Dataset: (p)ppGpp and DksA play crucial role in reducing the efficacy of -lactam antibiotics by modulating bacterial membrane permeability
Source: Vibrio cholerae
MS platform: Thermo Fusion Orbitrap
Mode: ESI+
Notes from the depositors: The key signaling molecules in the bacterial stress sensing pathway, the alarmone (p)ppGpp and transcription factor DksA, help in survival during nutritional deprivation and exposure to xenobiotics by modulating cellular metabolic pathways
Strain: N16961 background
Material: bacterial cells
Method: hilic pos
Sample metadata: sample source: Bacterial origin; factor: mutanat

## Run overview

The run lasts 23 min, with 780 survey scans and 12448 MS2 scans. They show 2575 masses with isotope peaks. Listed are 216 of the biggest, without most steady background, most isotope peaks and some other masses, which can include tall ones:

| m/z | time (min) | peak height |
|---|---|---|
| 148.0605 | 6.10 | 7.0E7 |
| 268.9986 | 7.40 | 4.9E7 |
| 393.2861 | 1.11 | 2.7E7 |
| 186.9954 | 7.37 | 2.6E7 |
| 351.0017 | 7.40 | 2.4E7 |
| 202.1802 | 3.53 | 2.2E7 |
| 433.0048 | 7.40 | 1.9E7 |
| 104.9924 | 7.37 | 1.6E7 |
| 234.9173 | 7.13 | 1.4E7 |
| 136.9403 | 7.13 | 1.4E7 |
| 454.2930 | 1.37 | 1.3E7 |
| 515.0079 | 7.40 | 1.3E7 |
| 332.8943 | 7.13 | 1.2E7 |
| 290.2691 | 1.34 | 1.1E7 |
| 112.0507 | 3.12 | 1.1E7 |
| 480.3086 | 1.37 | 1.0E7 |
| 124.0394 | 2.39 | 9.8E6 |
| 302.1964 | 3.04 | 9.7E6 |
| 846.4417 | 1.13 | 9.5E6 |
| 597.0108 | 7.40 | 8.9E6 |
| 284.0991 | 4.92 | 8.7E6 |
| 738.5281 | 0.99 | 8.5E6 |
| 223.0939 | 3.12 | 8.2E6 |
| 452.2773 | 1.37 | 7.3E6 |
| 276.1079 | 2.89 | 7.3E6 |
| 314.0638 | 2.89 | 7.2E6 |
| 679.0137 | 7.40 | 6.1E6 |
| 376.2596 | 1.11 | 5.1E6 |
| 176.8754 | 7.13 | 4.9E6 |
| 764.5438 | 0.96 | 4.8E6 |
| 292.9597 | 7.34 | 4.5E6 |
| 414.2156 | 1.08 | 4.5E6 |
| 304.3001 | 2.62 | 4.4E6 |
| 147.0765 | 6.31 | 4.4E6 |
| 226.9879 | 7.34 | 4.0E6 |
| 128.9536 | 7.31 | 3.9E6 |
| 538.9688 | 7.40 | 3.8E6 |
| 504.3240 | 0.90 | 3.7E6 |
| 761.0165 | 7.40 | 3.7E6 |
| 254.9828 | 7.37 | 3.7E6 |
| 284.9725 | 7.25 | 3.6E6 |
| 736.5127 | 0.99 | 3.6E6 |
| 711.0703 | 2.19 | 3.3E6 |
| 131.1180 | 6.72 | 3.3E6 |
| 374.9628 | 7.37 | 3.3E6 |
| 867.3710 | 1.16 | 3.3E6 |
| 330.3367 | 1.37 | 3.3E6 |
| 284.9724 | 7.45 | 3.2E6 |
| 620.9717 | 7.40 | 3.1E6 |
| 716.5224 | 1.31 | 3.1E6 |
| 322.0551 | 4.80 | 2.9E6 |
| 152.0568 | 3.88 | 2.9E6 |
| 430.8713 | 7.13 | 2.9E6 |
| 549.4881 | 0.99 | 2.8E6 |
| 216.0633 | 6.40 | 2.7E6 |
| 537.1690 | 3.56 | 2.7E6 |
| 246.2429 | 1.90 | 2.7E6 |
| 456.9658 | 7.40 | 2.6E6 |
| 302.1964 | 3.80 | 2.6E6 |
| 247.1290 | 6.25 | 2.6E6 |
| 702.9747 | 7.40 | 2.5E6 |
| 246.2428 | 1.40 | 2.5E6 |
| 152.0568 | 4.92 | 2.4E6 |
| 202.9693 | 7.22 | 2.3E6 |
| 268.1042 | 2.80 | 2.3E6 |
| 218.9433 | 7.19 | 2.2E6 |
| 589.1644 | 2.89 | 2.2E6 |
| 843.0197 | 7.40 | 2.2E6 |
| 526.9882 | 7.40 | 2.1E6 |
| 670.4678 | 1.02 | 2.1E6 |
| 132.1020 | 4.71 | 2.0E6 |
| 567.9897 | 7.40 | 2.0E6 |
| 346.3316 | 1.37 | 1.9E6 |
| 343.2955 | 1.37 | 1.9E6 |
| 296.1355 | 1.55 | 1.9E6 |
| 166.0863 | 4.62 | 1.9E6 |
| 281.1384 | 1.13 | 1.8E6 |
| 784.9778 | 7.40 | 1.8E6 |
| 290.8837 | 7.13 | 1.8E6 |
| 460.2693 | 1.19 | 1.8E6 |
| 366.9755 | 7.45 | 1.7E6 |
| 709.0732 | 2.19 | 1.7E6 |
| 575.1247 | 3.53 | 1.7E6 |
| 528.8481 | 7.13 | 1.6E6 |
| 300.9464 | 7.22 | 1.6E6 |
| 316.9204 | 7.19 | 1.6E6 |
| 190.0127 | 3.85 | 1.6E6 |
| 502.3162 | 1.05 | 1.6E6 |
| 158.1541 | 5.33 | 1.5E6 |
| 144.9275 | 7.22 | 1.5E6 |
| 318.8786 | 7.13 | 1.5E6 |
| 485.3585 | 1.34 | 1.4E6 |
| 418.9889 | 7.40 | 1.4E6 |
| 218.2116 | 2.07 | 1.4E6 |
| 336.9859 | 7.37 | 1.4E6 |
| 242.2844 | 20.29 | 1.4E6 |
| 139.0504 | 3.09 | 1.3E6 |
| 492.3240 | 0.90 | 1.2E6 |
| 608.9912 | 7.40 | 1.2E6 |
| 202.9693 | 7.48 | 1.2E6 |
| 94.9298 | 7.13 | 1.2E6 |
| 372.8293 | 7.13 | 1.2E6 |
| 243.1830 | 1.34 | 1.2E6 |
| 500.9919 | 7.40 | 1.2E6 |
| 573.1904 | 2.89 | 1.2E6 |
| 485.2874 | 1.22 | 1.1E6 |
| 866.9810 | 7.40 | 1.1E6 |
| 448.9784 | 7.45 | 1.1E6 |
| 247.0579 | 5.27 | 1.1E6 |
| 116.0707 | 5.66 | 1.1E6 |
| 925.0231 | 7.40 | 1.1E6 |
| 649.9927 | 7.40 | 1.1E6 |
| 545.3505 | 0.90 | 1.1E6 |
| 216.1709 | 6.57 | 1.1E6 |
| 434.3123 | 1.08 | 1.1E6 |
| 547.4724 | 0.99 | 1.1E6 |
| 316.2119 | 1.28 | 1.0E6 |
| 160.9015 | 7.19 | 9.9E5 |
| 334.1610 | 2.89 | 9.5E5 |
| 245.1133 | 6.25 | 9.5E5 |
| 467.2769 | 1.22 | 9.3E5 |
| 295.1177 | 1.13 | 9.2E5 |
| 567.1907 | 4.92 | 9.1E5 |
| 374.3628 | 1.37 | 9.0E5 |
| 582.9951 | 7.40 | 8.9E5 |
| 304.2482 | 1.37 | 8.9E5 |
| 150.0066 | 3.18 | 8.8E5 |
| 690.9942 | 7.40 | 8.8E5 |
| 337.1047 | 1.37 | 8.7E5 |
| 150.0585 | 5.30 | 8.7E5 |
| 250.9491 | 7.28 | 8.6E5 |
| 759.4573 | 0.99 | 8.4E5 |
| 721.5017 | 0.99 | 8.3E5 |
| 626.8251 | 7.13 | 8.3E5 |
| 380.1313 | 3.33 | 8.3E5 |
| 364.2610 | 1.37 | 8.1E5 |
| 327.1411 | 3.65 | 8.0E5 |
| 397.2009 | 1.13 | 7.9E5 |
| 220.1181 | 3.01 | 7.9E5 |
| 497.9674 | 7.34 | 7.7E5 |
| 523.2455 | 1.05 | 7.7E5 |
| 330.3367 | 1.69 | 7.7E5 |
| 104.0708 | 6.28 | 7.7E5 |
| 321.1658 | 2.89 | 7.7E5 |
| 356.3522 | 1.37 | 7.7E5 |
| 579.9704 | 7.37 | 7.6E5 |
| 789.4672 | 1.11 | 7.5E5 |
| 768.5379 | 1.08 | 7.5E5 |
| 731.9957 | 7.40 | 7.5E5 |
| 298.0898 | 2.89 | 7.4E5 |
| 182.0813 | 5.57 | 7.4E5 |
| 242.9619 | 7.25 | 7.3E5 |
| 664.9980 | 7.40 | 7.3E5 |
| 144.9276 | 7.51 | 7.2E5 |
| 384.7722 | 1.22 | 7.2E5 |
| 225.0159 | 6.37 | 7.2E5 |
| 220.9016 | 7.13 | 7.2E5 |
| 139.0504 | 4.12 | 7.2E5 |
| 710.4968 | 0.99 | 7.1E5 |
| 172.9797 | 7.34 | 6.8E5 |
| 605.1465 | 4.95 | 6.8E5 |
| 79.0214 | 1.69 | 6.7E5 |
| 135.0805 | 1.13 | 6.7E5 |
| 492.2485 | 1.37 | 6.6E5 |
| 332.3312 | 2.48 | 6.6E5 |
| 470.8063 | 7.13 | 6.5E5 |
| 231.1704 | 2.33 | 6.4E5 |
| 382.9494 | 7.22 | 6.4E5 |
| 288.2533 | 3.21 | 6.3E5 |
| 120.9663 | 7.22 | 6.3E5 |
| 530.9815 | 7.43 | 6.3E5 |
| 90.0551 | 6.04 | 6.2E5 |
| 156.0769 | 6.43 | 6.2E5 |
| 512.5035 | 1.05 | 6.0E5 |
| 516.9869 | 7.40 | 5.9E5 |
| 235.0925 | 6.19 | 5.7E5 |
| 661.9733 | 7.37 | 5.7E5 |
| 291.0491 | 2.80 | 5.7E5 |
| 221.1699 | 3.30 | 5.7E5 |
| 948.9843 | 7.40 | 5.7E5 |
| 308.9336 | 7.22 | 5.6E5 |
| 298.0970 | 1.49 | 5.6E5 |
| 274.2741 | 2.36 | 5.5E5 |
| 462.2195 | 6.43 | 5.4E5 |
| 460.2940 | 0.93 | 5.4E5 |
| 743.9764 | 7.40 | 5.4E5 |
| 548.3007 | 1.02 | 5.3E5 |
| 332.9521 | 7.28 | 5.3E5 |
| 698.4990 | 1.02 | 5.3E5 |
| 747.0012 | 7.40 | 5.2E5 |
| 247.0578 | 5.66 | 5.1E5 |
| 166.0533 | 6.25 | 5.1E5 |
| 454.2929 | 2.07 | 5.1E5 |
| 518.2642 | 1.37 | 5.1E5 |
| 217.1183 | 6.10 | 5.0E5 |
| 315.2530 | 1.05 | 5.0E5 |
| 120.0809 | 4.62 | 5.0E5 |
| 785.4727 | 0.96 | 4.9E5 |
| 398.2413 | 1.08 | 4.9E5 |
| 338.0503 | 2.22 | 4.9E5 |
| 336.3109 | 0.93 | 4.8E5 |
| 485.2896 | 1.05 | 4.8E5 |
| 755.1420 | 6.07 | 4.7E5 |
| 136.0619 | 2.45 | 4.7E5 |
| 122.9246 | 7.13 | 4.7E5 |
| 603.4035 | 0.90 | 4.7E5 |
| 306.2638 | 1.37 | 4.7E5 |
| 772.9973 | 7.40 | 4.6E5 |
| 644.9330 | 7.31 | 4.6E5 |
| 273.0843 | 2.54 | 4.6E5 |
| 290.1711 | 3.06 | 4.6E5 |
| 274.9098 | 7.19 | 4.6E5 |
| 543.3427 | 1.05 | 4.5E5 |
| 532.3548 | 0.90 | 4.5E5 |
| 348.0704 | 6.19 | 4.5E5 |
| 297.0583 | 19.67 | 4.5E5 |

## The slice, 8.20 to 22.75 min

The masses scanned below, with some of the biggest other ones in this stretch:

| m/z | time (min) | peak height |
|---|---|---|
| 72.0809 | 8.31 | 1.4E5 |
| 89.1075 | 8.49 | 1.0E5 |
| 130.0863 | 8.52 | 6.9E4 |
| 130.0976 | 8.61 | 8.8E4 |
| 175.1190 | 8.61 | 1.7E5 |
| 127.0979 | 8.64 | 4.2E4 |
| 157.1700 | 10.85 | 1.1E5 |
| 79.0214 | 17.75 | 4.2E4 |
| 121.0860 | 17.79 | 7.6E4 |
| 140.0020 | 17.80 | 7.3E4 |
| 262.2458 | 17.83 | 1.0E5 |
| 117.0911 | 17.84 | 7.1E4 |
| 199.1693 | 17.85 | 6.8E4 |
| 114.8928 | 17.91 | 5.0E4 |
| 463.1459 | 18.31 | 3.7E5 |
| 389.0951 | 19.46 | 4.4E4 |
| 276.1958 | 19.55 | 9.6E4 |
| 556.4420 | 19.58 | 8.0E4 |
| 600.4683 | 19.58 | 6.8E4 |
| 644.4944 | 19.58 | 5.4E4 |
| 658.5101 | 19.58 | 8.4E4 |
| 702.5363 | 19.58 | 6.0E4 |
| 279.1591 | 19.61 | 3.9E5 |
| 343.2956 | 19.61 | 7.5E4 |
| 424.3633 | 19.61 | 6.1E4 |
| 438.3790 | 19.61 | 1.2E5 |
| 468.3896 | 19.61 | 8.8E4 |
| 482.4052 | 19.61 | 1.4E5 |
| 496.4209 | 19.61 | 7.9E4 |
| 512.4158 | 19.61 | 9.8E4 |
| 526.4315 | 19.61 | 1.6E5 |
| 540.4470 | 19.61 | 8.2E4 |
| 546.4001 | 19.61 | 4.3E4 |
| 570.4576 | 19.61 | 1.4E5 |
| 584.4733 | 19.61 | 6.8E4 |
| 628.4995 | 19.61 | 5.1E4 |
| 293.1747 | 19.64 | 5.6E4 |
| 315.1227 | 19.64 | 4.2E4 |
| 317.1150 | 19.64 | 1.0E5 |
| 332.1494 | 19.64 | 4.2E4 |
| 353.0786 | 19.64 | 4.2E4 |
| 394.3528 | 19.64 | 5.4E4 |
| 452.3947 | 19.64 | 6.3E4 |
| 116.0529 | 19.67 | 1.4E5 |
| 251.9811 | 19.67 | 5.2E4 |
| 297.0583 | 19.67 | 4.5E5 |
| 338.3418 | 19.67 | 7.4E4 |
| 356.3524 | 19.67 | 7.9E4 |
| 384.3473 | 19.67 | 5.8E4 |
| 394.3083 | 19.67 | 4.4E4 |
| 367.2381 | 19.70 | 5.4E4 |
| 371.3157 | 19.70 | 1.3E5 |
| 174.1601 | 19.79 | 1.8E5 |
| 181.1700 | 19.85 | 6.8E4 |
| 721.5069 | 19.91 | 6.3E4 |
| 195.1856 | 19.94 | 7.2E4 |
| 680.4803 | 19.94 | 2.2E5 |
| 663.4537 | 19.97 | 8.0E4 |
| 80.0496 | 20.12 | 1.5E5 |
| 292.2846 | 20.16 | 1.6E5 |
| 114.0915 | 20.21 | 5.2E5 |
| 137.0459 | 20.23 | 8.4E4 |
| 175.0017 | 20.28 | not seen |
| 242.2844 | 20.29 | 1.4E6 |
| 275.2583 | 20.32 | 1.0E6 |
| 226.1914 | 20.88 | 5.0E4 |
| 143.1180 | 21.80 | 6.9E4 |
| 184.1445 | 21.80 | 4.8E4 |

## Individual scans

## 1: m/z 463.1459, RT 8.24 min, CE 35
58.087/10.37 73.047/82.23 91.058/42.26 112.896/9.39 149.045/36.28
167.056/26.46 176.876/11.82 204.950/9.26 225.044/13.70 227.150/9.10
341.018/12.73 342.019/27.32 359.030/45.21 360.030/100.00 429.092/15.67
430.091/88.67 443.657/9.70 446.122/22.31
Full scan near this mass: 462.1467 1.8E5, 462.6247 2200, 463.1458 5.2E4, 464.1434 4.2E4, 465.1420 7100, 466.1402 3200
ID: Reads as siloxane background ion. Estimated probability 0.95.

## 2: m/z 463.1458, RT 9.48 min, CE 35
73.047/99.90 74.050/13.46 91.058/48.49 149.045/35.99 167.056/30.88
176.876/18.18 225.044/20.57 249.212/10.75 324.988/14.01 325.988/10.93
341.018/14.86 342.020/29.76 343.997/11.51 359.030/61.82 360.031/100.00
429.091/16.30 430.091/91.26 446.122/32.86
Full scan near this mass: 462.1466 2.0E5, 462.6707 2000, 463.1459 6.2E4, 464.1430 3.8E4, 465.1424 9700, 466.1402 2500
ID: Reads as siloxane background ion. Estimated probability 0.95.

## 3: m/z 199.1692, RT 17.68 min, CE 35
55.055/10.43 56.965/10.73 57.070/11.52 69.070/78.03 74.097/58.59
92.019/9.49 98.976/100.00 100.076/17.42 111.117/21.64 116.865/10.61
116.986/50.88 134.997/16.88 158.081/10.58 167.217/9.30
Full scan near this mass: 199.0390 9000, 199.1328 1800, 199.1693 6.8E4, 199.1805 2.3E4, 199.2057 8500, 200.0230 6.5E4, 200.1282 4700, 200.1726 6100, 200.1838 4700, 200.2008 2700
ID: Best ion formula, uncertain: C12H23O2+. Much of the strong signal is not assigned to this ion.

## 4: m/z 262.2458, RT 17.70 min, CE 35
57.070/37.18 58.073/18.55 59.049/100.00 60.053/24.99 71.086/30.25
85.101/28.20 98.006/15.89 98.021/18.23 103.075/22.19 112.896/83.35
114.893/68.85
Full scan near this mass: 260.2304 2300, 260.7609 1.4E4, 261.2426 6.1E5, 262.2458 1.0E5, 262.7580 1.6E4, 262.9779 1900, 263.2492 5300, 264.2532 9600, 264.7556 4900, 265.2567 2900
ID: The ion is C15H33O3+. What was isolated is the M+1 isotope of that ion.

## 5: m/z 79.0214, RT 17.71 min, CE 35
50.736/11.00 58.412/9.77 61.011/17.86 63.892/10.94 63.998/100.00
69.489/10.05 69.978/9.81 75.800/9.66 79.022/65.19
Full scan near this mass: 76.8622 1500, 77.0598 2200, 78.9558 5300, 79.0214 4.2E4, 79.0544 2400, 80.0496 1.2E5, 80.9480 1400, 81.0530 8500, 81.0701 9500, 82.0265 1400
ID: The ion is C2H7OS+. Estimated probability 0.99.
Fragment ions: 61.011 C2H5S+ loss of H2O; 79.022 C2H7OS+ (precursor)
Chance of each structure for C2H6OS [M+H]+: Dimethyl sulfoxide, C[S+](C)[O-]: 0.10; 2-Mercaptoethanol, OCCS: 0.03; something else: 0.87

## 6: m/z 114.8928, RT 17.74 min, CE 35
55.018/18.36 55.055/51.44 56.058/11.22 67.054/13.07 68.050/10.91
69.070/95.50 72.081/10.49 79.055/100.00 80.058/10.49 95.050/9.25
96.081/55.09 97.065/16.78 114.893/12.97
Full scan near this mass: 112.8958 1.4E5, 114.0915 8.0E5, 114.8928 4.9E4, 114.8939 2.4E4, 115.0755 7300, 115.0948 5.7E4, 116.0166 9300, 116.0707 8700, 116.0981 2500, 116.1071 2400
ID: Unassigned. The spectrum may be mixed.

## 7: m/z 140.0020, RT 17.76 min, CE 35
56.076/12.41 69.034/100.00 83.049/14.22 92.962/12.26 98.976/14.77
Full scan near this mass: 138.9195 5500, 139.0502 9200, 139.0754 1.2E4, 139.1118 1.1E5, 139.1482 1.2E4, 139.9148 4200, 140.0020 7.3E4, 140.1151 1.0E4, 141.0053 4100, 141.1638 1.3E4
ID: Unknown.

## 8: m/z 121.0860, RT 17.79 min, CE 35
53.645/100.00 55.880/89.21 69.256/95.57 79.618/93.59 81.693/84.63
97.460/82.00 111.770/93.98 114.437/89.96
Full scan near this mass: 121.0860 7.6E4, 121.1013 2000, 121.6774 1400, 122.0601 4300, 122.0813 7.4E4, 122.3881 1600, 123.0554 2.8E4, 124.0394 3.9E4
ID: Best ion formula, uncertain: C5H13O3+. A better scan would help confirm this. Much of the strong signal is not assigned to this ion.

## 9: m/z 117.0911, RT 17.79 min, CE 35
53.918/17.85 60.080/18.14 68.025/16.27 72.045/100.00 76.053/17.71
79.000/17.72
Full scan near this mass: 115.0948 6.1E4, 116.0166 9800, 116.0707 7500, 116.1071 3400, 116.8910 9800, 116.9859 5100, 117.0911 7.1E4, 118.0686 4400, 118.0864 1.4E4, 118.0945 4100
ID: Ion C6H13O2+, likely [M+H]+ of C6H12O2; structure open. Much of the strong signal is not assigned to this ion.

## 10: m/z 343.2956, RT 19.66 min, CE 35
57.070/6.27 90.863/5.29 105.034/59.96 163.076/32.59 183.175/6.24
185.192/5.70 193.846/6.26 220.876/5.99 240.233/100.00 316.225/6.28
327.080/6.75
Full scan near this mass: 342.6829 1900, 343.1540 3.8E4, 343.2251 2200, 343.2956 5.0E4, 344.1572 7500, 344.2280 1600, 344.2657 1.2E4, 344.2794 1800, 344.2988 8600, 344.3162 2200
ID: The ion is C19H39N2O3+. Estimated probability 1.00. Class: Carboxylic acids and derivatives.
Fragment ions: 57.070 C4H9+; 105.034 C7H5O+; 163.076 C10H11O2+; 183.175 C12H23O+; 240.233 C15H30NO+

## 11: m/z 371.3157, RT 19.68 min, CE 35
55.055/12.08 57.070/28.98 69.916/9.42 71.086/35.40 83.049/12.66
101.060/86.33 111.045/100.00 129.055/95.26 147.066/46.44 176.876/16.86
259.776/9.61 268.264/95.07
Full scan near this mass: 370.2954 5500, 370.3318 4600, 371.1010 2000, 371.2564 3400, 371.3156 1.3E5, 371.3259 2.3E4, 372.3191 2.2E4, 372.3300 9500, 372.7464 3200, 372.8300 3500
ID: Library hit: Di(2-ethylhexyl) adipate; C22H42O4; [M+H]+; CCCCC(CC)COC(=O)CCCCC(=O)OCC(CC)CCCC.
Fragment ions: 55.055 C4H7+; 57.070 C4H9+ (*CCCC); 71.086 C5H11+; 83.049 C5H7O+; 101.060 C5H9O2+; 111.045 C6H7O2+; 129.055 C6H9O3+; 147.066 C6H11O4+

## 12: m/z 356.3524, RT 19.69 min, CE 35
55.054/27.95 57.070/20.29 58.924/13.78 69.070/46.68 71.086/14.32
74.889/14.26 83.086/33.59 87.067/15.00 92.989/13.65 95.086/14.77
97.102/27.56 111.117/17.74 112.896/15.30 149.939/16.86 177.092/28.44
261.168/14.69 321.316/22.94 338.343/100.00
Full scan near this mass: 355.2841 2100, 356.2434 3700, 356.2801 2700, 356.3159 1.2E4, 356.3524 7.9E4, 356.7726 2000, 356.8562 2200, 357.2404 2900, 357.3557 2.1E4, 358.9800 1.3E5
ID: The ion is C22H46NO2+. Estimated probability 1.00. Class: Fatty Acyls.
Fragment ions: 55.054 C4H7+; 57.070 C4H9+; 69.070 C5H9+; 71.086 C5H11+; 83.086 C6H11+; 95.086 C7H11+; 97.102 C7H13+; 111.117 C8H15+; 321.316 C22H41O+ loss of H2O + NH3; 338.343 C22H44NO+ loss of H2O

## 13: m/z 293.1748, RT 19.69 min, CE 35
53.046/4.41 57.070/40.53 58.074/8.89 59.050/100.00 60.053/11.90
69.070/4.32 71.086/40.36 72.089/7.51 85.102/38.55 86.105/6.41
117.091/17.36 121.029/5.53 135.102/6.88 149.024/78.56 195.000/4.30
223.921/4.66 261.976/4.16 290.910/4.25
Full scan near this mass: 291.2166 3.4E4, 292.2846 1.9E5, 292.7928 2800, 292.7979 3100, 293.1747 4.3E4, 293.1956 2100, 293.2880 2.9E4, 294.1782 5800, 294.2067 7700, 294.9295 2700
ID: Ion C17H25O4+, likely [M+H]+ of C17H24O4; structure open. Estimated probability 0.96.
Fragment ions: 57.070 C4H9+; 59.050 C3H7O+; 69.070 C5H9+; 71.086 C5H11+; 85.102 C6H13+; 117.091 C6H13O2+; 121.029 C7H5O2+; 135.102 C6H15O3+; 149.024 C8H5O3+
Chance of each structure for C17H24O4 [M+H]+: monoisononyl phthalate, CC(C)CCCCCCOC(=O)c1ccccc1C(=O)O: 0.14; something else: 0.86

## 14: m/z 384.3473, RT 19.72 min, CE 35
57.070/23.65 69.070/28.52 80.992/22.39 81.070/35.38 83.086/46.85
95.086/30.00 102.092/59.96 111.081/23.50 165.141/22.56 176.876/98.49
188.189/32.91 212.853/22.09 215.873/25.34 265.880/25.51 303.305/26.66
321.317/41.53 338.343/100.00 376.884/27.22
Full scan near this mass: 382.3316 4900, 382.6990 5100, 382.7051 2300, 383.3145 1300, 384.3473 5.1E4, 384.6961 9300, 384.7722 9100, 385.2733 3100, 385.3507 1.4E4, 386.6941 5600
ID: The ion is C23H46NO3+. Estimated probability 0.99.
Fragment ions: 57.070 C4H9+; 69.070 C5H9+; 81.070 C6H9+; 83.086 C6H11+; 95.086 C7H11+; 102.092 C5H12NO+; 111.081 C7H11O+; 303.305 C22H39+; 321.317 C22H41O+ loss of CH5NO2; 338.343 C22H44NO+ loss of CH2O2
Chance of each structure for C23H45NO3 [M+H]+: Serinolamide A, CCCCCCCCCCCCCC=CCCC(=O)N(C)C(CO)COC: 0.21; something else: 0.79

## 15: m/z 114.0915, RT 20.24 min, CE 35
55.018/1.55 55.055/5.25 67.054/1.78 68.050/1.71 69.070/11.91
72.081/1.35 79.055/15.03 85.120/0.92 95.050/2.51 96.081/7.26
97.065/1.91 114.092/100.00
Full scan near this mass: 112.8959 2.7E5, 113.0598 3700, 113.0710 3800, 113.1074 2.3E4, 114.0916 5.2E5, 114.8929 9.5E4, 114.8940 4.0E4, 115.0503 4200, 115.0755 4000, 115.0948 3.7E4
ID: The ion is C6H12NO+. Estimated probability 1.00.
Fragment ions: 55.018 C3H3O+ loss of C3H9N; 55.055 C4H7+ loss of C2H5NO; 67.054 C5H7+ loss of CH5NO; 68.050 C4H6N+ loss of C2H6O; 69.070 C5H9+ loss of CH3NO; 72.081 C4H10N+ loss of C2H2O; 79.055 C6H7+ loss of H2O + NH3; 96.081 C6H10N+ loss of H2O; 97.065 C6H9O+ loss of NH3; 114.092 C6H12NO+ (precursor)

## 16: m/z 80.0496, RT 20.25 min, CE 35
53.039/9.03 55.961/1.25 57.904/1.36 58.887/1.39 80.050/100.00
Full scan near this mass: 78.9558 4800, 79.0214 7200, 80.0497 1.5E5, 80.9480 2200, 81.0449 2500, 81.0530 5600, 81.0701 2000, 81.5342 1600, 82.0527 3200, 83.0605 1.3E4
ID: The ion is C5H6N+. Estimated probability 0.94.
Fragment ions: 53.039 C4H5+ loss of HCN; 80.050 C5H6N+ (precursor)

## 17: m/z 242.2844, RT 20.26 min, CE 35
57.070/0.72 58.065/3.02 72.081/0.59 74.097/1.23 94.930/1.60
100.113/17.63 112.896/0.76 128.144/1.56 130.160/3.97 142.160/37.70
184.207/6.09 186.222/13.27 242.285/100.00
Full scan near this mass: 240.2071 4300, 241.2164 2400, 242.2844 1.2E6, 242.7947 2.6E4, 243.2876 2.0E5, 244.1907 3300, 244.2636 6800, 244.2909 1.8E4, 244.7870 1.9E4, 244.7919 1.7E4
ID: Level 2: Tetrabutylammonium | C16H36N | [M]+ | CCCC[N+](CCCC)(CCCC)CCCC.
Fragment ions: 74.097 C4H12N+; 100.113 C6H14N+; 128.144 C8H18N+; 130.160 C8H20N+; 142.160 C9H20N+; 184.207 C12H26N+ loss of C4H10; 186.222 C12H28N+ loss of C4H8; 242.285 C16H36N+ (precursor)

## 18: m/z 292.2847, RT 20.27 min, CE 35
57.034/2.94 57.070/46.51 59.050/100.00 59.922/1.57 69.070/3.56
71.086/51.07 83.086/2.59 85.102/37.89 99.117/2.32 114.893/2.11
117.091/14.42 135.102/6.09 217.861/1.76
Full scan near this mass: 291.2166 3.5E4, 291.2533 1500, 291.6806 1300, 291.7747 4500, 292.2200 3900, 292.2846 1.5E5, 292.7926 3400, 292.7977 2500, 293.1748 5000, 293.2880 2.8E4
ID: Ion C16H38NO3+, likely [M+NH4]+ of C16H34O3; structure open. Estimated probability 0.95.
Fragment ions: 57.070 C4H9+; 59.050 C3H7O+; 71.086 C5H11+; 85.102 C6H13+; 117.091 C6H13O2+; 135.102 C6H15O3+

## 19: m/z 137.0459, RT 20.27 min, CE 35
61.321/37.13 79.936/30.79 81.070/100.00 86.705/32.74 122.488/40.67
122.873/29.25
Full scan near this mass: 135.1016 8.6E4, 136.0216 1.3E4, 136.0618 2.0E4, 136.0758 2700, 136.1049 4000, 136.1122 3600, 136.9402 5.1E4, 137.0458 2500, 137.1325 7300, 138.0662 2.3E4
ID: Best ion formula, uncertain: C5H5N4O+. Much of the strong signal is not assigned to this ion. The spectrum may be mixed.

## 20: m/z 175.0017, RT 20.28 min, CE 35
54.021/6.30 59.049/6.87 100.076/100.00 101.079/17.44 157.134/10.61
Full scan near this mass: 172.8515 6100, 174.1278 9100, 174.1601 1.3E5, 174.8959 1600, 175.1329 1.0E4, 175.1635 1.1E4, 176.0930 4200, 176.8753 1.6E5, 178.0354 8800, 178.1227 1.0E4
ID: Unassigned.

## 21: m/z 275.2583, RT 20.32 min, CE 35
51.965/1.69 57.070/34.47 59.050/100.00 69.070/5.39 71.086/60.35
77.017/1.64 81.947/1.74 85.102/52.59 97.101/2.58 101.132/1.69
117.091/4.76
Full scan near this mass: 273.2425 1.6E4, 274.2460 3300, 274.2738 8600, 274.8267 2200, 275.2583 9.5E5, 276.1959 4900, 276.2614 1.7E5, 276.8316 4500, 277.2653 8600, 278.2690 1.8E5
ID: Ion C16H35O3+, likely [M+H]+ of C16H34O3; structure open. Estimated probability 0.99.
Fragment ions: 57.070 C4H9+; 59.050 C3H7O+; 69.070 C5H9+; 71.086 C5H11+; 85.102 C6H13+; 117.091 C6H13O2+
Chance of each structure for C16H34O3 [M+H]+: 1-(1-decoxypropan-2-yloxy)propan-2-ol, CCCCCCCCCCOCC(C)OCC(C)O: 0.11; CC(C)CCCC(C)CCOCC(C)OCC(C)O (in silico): 0.08; something else: 0.81

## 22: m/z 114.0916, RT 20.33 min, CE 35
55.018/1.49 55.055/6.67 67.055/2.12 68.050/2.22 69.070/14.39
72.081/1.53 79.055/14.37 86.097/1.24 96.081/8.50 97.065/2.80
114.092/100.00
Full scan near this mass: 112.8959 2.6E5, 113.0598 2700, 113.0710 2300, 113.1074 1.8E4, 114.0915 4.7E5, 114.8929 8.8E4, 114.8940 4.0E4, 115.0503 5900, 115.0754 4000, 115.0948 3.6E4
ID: The ion is C6H12NO+. Estimated probability 1.00.
Fragment ions: 55.018 C3H3O+ loss of C3H9N; 55.055 C4H7+ loss of C2H5NO; 67.055 C5H7+ loss of CH5NO; 68.050 C4H6N+ loss of C2H6O; 69.070 C5H9+ loss of CH3NO; 72.081 C4H10N+ loss of C2H2O; 79.055 C6H7+ loss of H2O + NH3; 86.097 C5H12N+ loss of CO; 96.081 C6H10N+ loss of H2O; 97.065 C6H9O+ loss of NH3; 114.092 C6H12NO+ (precursor)

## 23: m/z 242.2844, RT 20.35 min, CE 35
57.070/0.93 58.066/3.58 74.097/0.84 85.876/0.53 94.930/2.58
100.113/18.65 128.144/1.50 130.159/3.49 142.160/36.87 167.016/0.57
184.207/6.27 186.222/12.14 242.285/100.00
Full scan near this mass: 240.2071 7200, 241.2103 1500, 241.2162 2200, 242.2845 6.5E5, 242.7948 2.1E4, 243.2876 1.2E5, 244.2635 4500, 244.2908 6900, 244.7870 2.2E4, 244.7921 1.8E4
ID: [M]+, C16H36N, CCCC[N+](CCCC)(CCCC)CCCC, Tetrabutylammonium [level 2].
Fragment ions: 74.097 C4H12N+; 100.113 C6H14N+; 128.144 C8H18N+; 130.159 C8H20N+; 142.160 C9H20N+; 184.207 C12H26N+ loss of C4H10; 186.222 C12H28N+ loss of C4H8; 242.285 C16H36N+ (precursor)

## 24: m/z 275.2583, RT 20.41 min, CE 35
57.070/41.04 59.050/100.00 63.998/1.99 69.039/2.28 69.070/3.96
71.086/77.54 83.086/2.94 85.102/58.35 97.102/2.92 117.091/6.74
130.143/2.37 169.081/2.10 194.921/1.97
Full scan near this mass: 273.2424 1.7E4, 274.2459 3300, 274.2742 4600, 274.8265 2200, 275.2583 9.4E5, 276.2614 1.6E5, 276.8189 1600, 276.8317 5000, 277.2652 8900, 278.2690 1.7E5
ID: Ion C16H35O3+, likely [M+H]+ of C16H34O3; structure open. Estimated probability 0.99.
Fragment ions: 57.070 C4H9+; 59.050 C3H7O+; 71.086 C5H11+; 85.102 C6H13+; 117.091 C6H13O2+
Chance of each structure for C16H34O3 [M+H]+: 1-(1-decoxypropan-2-yloxy)propan-2-ol, CCCCCCCCCCOCC(C)OCC(C)O: 0.11; CC(C)CCCC(C)CCOCC(C)OCC(C)O (in silico): 0.08; something else: 0.81

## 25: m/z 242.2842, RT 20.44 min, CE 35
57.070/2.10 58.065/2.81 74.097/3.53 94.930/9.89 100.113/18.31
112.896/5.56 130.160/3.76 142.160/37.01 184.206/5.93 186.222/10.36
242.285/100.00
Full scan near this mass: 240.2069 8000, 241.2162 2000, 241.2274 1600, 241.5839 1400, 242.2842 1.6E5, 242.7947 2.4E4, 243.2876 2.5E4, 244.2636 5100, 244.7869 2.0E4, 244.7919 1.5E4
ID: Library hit: Tetrabutylammonium; C16H36N; [M]+; CCCC[N+](CCCC)(CCCC)CCCC. Compound class: Organic nitrogen compounds > Organonitrogen compounds.
Fragment ions: 74.097 C4H12N+; 100.113 C6H14N+; 130.160 C8H20N+; 142.160 C9H20N+; 184.206 C12H26N+ loss of C4H10; 186.222 C12H28N+ loss of C4H8; 242.285 C16H36N+ (precursor)

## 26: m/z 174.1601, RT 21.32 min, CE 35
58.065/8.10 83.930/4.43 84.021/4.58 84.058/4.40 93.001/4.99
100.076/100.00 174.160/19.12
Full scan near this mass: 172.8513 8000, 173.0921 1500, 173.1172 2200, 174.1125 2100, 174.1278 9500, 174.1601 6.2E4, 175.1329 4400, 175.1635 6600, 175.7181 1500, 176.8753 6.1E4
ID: Best ion formula, uncertain: C8H20N3O+. Estimated probability 0.78. Class: Carboxylic acids and derivatives.
Fragment ions: 58.065 C3H8N+; 100.076 C5H10NO+ loss of C3H10N2; 174.160 C8H20N3O+ (precursor)
Chance of each structure for C8H19N3O [M+H]+: N-[3-(3-aminopropylamino)propyl]acetamide, CC(=O)NCCCNCCCN: 0.46; something else: 0.54

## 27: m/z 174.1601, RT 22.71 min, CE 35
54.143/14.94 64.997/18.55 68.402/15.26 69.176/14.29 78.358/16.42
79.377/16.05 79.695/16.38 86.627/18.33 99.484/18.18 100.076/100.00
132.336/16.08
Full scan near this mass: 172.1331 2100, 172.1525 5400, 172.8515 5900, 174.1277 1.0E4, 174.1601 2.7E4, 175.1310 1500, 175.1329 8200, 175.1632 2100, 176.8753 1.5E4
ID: The ion is C8H20N3O+. A better scan would help confirm this. Much of the strong signal is not assigned to this ion.

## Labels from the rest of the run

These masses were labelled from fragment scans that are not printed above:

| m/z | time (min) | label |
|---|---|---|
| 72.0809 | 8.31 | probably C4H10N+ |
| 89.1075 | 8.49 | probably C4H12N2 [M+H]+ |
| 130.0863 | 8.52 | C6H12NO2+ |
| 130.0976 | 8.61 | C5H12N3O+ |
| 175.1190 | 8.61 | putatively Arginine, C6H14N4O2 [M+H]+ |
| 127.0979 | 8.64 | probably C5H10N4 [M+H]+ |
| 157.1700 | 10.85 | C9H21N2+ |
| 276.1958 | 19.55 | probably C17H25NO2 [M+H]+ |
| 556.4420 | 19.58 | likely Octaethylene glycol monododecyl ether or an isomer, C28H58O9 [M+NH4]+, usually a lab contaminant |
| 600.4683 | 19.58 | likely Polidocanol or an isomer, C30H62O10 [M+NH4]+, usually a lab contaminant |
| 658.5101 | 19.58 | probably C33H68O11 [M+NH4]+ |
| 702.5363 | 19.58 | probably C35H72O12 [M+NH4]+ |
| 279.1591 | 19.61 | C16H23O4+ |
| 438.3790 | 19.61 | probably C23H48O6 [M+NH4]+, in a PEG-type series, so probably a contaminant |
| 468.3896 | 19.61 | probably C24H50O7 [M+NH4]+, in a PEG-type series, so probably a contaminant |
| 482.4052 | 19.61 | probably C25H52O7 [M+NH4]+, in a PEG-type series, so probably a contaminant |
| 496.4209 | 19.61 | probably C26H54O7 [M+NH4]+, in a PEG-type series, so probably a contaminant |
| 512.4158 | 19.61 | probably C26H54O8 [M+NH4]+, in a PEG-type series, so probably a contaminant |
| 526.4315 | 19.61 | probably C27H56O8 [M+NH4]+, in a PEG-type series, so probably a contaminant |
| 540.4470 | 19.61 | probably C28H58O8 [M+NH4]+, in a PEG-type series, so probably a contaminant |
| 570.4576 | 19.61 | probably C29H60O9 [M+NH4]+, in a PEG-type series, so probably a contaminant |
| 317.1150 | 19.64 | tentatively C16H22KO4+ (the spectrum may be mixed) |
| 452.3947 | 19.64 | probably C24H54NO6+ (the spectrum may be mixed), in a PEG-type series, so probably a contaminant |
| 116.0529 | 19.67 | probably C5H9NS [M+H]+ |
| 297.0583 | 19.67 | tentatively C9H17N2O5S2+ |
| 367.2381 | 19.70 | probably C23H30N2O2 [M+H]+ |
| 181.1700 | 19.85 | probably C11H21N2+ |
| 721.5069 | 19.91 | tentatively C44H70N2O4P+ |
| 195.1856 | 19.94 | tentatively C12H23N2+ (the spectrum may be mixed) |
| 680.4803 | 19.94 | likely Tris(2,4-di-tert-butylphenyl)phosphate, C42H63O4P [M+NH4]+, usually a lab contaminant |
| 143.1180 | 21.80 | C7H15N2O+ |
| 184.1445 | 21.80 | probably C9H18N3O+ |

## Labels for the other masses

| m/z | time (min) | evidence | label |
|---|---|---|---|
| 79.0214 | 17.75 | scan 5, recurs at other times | C2H7OS+ (perhaps background, or a peak's tail) |
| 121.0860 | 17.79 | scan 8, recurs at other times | tentatively C5H13O3+ (the spectrum may be mixed) (perhaps background, or a peak's tail) |
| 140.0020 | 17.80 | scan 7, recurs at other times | unknown (perhaps background, or a peak's tail) |
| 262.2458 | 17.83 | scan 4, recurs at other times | perhaps an isotope peak of C15H33O3+ (perhaps background, or a peak's tail) |
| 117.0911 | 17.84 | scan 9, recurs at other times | probably C6H12O2 [M+H]+ (the spectrum may be mixed) (perhaps background, or a peak's tail) |
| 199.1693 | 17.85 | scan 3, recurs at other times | tentatively C12H23O2+ (the spectrum may be mixed) (perhaps background, or a peak's tail) |
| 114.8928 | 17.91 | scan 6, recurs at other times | unknown (perhaps background, or a peak's tail) |
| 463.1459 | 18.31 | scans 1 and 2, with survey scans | probably an isotope peak of 462.1469 |
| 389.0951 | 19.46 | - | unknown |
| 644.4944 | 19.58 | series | likely a PEG-type polymer or detergent, one of a series with steps of C2H4O |
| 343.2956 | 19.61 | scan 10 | C19H39N2O3+ |
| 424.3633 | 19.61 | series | likely a PEG-type polymer or detergent, one of a series with steps of C2H4O |
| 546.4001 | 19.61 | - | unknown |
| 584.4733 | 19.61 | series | likely a PEG-type polymer or detergent, one of a series with steps of C2H4O |
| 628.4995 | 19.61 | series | likely a PEG-type polymer or detergent, one of a series with steps of C2H4O |
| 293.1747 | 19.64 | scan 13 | probably C17H24O4 [M+H]+ |
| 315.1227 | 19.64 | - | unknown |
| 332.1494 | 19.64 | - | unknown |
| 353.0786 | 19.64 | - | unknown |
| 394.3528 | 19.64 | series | likely a PEG-type polymer or detergent, one of a series with steps of C2H4O |
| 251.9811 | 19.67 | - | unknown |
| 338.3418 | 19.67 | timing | probably [M+H-H2O]+ of the molecule that gives 356.3524 (C22H45NO2) |
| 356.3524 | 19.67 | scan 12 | C22H46NO2+, which with 394.3083 and 338.3418 fits [M+H]+ of C22H45NO2 |
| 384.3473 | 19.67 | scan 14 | C23H46NO3+ |
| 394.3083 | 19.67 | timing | probably [M+K]+ of the molecule that gives 356.3524 (C22H45NO2) |
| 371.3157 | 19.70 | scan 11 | putatively Di(2-ethylhexyl) adipate, C22H42O4 [M+H]+, usually a lab contaminant |
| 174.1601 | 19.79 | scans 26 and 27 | tentatively C8H20N3O+ |
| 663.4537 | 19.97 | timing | probably [M+H]+ of the molecule that gives 680.4803 (likely Tris(2,4-di-tert-butylphenyl)phosphate), usually a lab contaminant |
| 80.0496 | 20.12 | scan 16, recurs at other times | C5H6N+ (perhaps background, or a peak's tail) |
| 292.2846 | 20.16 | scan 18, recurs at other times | probably C16H34O3 [M+NH4]+ (perhaps background, or a peak's tail) |
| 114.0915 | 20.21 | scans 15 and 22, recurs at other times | C6H12NO+ (perhaps background, or a peak's tail) |
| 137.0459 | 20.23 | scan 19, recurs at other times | tentatively C5H5N4O+ (the spectrum may be mixed) (perhaps background, or a peak's tail) |
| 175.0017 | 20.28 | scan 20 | unknown |
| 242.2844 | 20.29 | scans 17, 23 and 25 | putatively Tetrabutylammonium, C16H36N [M]+, usually a lab contaminant |
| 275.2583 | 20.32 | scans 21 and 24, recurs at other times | probably C16H34O3 [M+H]+ (perhaps background, or a peak's tail) |
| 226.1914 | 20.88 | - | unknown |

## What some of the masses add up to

- At 19.67 min, 3 masses probably come from one molecule, C22H45NO2: 356.3524 [M+H]+, 394.3083 [M+K]+ and 338.3418 [M+H-H2O]+.
- At 19.94 min, 2 masses probably come from one molecule, likely Tris(2,4-di-tert-butylphenyl)phosphate (C42H63O4P), usually a lab contaminant: 680.4803 [M+NH4]+ and 663.4537 [M+H]+.